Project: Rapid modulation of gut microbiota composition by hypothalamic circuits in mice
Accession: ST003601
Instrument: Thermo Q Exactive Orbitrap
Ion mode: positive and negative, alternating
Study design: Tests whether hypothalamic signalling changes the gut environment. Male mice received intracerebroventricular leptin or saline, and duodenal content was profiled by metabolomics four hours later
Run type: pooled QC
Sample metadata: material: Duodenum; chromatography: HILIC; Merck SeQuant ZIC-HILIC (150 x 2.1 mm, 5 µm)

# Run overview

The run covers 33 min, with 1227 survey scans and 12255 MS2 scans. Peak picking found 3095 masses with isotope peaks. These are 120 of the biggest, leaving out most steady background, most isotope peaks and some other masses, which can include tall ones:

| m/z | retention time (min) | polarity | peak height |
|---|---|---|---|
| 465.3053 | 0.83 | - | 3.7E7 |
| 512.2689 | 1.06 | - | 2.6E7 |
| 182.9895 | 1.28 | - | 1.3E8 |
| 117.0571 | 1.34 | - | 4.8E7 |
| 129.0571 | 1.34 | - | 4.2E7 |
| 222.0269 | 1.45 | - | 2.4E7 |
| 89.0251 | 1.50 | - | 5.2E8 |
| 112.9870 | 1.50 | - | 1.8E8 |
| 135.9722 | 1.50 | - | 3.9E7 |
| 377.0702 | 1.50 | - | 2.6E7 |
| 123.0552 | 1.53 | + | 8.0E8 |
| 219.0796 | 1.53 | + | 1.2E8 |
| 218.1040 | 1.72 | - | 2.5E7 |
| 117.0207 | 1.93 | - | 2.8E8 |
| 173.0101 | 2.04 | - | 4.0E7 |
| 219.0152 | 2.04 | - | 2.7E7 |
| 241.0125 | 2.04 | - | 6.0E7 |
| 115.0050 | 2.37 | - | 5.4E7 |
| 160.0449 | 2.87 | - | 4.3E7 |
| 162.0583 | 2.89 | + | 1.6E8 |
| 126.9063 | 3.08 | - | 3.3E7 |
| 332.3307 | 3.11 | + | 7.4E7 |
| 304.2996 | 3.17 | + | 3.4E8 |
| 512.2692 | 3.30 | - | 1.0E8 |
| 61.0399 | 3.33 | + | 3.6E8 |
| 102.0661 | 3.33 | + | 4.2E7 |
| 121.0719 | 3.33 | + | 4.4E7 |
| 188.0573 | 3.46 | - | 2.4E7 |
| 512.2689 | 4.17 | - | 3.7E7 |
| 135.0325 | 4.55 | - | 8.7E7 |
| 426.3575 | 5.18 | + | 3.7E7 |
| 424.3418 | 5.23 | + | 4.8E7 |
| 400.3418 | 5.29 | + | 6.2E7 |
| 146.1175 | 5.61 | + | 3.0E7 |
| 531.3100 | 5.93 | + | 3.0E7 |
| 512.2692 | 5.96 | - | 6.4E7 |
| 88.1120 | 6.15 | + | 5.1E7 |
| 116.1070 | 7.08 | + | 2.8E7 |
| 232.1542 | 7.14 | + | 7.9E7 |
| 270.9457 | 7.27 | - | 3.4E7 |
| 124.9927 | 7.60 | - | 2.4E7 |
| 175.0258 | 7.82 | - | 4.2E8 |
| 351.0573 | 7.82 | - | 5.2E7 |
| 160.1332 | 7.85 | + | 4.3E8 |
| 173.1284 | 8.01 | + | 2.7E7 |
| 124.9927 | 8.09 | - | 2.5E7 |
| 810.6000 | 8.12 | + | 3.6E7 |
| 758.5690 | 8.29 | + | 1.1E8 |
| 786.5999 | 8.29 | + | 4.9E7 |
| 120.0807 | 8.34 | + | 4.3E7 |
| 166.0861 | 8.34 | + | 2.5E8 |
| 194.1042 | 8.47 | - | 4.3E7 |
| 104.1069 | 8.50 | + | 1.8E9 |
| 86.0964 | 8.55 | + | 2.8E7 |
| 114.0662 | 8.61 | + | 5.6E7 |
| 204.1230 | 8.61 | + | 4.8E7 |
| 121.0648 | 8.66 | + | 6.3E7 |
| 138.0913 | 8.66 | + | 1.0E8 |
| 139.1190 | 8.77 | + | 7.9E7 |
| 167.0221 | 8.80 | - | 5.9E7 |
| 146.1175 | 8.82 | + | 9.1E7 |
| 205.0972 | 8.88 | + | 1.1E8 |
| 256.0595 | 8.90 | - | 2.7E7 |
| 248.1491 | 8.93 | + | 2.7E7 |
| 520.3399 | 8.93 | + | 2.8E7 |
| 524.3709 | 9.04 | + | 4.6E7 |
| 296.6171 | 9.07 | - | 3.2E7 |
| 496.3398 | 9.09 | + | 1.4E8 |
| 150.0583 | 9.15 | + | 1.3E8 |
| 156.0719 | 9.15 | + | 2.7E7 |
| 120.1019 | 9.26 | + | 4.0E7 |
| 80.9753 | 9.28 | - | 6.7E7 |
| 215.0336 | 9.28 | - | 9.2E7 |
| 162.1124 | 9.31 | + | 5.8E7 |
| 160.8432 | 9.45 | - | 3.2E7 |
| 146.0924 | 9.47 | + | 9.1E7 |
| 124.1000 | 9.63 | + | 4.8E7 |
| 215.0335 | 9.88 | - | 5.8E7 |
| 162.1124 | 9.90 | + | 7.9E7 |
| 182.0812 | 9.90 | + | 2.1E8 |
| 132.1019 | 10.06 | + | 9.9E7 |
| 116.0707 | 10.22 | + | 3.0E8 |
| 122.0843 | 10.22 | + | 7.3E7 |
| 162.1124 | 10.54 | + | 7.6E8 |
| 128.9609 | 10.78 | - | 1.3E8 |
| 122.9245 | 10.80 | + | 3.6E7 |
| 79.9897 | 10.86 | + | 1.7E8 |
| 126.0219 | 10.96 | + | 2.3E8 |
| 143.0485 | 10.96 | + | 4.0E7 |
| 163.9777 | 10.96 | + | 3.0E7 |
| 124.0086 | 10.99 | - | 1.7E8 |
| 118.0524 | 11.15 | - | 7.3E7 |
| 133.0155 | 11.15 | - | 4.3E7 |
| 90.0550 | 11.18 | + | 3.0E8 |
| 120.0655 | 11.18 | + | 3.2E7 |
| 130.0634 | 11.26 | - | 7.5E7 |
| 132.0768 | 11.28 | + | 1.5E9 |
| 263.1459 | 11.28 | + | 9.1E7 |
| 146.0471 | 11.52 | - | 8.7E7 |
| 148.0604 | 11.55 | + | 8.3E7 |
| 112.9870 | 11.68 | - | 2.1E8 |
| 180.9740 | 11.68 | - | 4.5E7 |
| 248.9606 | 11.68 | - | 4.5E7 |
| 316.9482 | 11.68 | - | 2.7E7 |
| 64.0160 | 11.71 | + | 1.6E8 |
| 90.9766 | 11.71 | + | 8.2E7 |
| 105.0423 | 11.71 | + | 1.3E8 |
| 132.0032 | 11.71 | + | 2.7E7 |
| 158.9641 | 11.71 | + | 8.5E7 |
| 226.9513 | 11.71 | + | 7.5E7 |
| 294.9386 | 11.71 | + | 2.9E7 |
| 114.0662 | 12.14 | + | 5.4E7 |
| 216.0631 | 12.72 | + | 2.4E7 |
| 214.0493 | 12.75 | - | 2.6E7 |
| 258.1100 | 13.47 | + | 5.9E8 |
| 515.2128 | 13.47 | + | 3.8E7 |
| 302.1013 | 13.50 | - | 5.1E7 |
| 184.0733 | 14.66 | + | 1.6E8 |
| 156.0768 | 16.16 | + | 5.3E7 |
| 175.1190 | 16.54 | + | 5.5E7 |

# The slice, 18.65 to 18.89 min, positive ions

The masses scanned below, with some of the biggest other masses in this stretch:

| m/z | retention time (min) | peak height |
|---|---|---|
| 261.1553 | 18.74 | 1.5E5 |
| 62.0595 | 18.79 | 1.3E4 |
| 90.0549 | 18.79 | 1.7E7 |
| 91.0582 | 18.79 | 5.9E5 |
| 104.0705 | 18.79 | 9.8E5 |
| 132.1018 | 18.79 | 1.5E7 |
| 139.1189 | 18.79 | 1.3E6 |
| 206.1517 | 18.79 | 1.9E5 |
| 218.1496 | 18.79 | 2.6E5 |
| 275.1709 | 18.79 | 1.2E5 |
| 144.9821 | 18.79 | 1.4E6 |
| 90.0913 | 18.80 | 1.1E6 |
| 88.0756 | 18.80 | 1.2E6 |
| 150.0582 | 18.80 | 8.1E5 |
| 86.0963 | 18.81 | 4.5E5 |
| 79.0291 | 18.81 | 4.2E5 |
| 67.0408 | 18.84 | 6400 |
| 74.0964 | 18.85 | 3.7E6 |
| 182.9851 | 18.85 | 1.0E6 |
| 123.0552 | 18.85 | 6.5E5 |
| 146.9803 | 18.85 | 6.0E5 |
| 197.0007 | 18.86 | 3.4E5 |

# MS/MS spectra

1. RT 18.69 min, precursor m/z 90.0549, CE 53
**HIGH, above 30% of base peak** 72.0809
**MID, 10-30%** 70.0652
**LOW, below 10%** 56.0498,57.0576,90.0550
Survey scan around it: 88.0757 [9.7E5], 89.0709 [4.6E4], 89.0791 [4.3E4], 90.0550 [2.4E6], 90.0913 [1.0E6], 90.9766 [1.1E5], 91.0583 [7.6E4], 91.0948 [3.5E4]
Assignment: Ion formula probably C3H8NO2+. Some main peaks are unassigned, so the spectrum may be mixed.

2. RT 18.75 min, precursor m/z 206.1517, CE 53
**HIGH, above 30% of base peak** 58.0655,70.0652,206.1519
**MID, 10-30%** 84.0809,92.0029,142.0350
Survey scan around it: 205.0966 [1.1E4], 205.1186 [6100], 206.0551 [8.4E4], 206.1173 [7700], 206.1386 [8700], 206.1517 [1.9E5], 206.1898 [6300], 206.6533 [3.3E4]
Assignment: Fragments with one fitting formula: 84.0809 C5H10N+, 70.0652 C4H8N+, 58.0655 C3H8N+. Often a marker: 84.0809 (lysine or pipecolate immonium), 70.0652 (proline immonium); isomers are possible. Formula: undetermined. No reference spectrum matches.

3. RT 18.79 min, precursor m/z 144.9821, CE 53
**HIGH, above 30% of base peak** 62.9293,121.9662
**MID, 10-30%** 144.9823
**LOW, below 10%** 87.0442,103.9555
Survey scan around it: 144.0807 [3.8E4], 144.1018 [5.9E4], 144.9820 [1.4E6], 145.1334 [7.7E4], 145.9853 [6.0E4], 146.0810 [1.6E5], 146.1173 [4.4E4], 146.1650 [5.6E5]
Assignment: Reads as inorganic or metal-containing ion.

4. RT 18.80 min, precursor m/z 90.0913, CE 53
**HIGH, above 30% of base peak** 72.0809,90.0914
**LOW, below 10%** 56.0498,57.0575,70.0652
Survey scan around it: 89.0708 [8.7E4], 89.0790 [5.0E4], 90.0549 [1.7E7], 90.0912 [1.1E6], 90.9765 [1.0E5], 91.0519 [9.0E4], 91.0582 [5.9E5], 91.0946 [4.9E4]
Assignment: Likely Dimethylethanolamine, CN(C)CCO (C4H11NO, [M+H]+). Likely class: Organonitrogen compounds. The spectrum may be mixed.
Peaks: 90.0914: C4H12NO+ (precursor); 72.0809: C4H10N+ (H2O lost)
Ranked candidates for C4H11NO [M+H]+: 0.77 Dimethylethanolamine, CN(C)CCO; 0.23 other

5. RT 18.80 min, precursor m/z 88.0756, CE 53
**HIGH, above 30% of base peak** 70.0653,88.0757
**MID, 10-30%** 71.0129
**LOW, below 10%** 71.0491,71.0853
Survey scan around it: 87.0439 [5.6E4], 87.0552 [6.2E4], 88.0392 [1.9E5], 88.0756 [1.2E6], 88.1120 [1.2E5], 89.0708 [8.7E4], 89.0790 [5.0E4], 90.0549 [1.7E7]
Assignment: Likely formula C4H9NO ([M+H]+, ion C4H10NO+).
Peaks: 88.0757: C4H10NO+ (precursor); 71.0491: C4H7O+ (NH3 lost); 70.0653: C4H8N+ (H2O lost)
Ranked candidates for C4H9NO [M+H]+: 0.32 2-(1-Aziridinyl)ethanol, OCCN1CC1; 0.06 pyrrolidin-3-ol, OC1CCNC1; 0.05 3-aminobutan-2-one, CC(=O)C(C)N; 0.57 other

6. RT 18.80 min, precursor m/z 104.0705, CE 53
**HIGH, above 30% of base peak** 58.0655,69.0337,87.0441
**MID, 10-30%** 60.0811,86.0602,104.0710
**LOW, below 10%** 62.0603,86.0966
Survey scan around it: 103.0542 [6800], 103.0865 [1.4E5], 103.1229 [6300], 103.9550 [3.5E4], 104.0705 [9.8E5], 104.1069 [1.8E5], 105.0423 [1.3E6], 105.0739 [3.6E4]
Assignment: Likely gamma-Aminobutyric acid, NCCCC(=O)O (C4H9NO2, [M+H]+).
Peaks: 104.0710: C4H10NO2+ (precursor); 87.0441: C4H7O2+ (NH3 lost); 86.0602: C4H8NO+ (H2O lost); 69.0337: C4H5O+ (H2O + NH3 lost); 62.0603: C2H8NO+ (C2H2O lost); 60.0811: C3H10N+ (CO2 lost); 58.0655: C3H8N+ (CH2O2 lost)
Ranked candidates for C4H9NO2 [M+H]+: 0.73 gamma-Aminobutyric acid, NCCCC(=O)O; 0.27 other

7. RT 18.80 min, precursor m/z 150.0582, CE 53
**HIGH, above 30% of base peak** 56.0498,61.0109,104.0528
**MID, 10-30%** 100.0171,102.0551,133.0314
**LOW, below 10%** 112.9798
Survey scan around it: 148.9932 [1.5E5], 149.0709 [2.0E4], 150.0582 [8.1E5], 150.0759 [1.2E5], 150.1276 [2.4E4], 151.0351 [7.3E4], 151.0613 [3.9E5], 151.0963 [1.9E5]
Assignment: Putatively Methionine (C5H11NO2S, [M+H]+): CSCCC(N)C(=O)O. (Organic acids and derivatives > Carboxylic acids and derivatives).
Peaks: 133.0314: C5H9O2S+ (NH3 lost); 104.0528: C4H10NS+ (CH2O2 lost); 102.0551: C4H8NO2+ (CH4S lost); 61.0109: C2H5S+ (C3H7NO2 lost); 56.0498: C3H6N+ (C2H6O2S lost)

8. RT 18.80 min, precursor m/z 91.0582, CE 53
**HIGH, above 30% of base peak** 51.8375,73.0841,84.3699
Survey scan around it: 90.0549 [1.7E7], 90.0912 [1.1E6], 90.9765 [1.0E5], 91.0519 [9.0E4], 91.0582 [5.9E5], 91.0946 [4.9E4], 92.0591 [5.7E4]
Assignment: Ion formula probably C3H8NO2+. What was isolated is the M+1 isotope of that ion.

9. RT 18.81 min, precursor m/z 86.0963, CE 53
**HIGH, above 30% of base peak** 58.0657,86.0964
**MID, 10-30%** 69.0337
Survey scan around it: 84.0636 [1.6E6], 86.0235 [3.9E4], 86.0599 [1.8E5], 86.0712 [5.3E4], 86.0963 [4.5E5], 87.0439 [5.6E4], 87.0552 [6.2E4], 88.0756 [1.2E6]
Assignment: Composition C5H12N+; not identified further. This scan alone may not settle the call.
Peaks: 86.0964: C5H12N+ (precursor); 58.0657: C3H8N+ (C2H4 lost)
Ranked candidates for C5H11N [M+H]+: 0.06 2-ethyl-3-methylaziridine, CCC1NC1C; 0.05 2-ethyl-2-methylaziridine, CCC1(C)CN1; 0.04 1-propan-2-ylaziridine, CC(C)N1CC1; 0.85 other

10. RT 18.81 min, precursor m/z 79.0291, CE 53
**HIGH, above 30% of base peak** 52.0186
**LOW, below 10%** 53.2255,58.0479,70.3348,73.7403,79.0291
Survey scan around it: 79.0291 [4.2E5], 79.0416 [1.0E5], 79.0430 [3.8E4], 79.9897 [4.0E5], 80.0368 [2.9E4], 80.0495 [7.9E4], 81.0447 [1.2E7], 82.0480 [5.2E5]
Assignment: Likely formula C4H2N2 ([M+H]+, ion C4H3N2+).
Peaks: 79.0291: C4H3N2+ (precursor); 52.0186: C3H2N+ (HCN lost)

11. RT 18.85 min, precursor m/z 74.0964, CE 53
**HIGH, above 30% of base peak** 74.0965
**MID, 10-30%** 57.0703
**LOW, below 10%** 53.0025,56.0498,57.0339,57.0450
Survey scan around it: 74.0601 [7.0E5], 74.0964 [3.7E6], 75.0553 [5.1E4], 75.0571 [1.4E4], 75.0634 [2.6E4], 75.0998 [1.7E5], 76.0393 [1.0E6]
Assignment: Composition C4H12N+; not identified further. Likely class: Organonitrogen compounds.
Peaks: 74.0965: C4H12N+ (precursor); 57.0703: C4H9+ (NH3 lost)

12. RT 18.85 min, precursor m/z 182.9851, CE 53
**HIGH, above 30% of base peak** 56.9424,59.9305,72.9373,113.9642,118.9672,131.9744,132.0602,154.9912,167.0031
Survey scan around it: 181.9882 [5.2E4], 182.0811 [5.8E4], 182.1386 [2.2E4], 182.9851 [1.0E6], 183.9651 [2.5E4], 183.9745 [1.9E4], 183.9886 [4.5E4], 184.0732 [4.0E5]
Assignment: Reads as inorganic or metal-containing ion.

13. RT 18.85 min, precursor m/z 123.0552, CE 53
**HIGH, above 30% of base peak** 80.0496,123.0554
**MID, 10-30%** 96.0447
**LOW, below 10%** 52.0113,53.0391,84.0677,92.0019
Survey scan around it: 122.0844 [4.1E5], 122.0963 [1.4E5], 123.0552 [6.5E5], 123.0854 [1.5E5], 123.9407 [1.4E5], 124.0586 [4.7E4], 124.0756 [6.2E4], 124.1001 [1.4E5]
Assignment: Likely Nicotinamide, NC(=O)c1cccnc1 (C6H6N2O, [M+H]+). Likely class: Pyridines and derivatives.
Peaks: 123.0554: C6H7N2O+ (precursor); 96.0447: C5H6NO+ (HCN lost); 80.0496: C5H6N+ (HNCO lost); 53.0391: C4H5+ (C2H2N2O lost)
Ranked candidates for C6H6N2O [M+H]+: 0.88 Nicotinamide, NC(=O)c1cccnc1; 0.04 Isonicotinamide, NC(=O)c1ccncc1; 0.08 other

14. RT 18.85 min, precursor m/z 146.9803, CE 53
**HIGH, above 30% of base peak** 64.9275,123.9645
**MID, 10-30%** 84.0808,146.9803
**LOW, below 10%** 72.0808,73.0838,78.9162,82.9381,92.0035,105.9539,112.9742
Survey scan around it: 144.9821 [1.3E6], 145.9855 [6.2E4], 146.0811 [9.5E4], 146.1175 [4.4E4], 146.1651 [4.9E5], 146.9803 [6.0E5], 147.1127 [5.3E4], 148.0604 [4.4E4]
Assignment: Reads as inorganic or metal-containing ion.

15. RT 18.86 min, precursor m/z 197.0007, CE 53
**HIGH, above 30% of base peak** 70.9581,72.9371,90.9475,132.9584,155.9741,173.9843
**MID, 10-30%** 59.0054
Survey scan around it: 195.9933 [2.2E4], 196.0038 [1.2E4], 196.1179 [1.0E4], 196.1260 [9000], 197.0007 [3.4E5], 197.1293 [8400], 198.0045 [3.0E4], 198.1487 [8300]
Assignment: Reads as inorganic or metal-containing ion.

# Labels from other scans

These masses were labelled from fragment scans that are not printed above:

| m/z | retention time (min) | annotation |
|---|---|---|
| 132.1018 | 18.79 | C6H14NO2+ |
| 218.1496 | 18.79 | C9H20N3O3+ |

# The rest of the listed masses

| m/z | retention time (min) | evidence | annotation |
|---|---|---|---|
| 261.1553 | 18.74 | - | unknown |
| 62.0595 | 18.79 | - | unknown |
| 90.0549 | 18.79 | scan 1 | tentatively C3H8NO2+ (the spectrum may be mixed) |
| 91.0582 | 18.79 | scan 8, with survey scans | probably an isotope peak of 90.0549 |
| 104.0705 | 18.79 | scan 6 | likely gamma-Aminobutyric acid, C4H9NO2 [M+H]+ |
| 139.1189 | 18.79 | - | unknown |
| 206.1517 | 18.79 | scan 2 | unknown |
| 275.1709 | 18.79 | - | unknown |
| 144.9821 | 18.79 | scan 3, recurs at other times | probably an inorganic or metal-containing ion (perhaps background, or a peak's tail) |
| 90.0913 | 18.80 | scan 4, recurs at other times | likely Dimethylethanolamine, C4H11NO [M+H]+ (the spectrum may be mixed) (perhaps background, or a peak's tail) |
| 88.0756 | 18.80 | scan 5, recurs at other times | probably C4H9NO [M+H]+ (perhaps background, or a peak's tail) |
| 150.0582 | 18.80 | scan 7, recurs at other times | putatively Methionine, C5H11NO2S [M+H]+ (perhaps background, or a peak's tail) |
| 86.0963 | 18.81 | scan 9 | probably C5H12N+ |
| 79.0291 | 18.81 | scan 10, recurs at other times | probably C4H2N2 [M+H]+ (perhaps background, or a peak's tail) |
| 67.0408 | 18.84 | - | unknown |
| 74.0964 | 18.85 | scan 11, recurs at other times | C4H12N+ (perhaps background, or a peak's tail) |
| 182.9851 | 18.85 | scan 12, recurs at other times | probably an inorganic or metal-containing ion (perhaps background, or a peak's tail) |
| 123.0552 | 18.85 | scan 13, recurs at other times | likely Nicotinamide, C6H6N2O [M+H]+ (perhaps background, or a peak's tail) |
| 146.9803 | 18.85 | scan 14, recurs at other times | probably an inorganic or metal-containing ion (perhaps background, or a peak's tail) |
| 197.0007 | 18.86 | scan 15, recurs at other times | probably an inorganic or metal-containing ion (perhaps background, or a peak's tail) |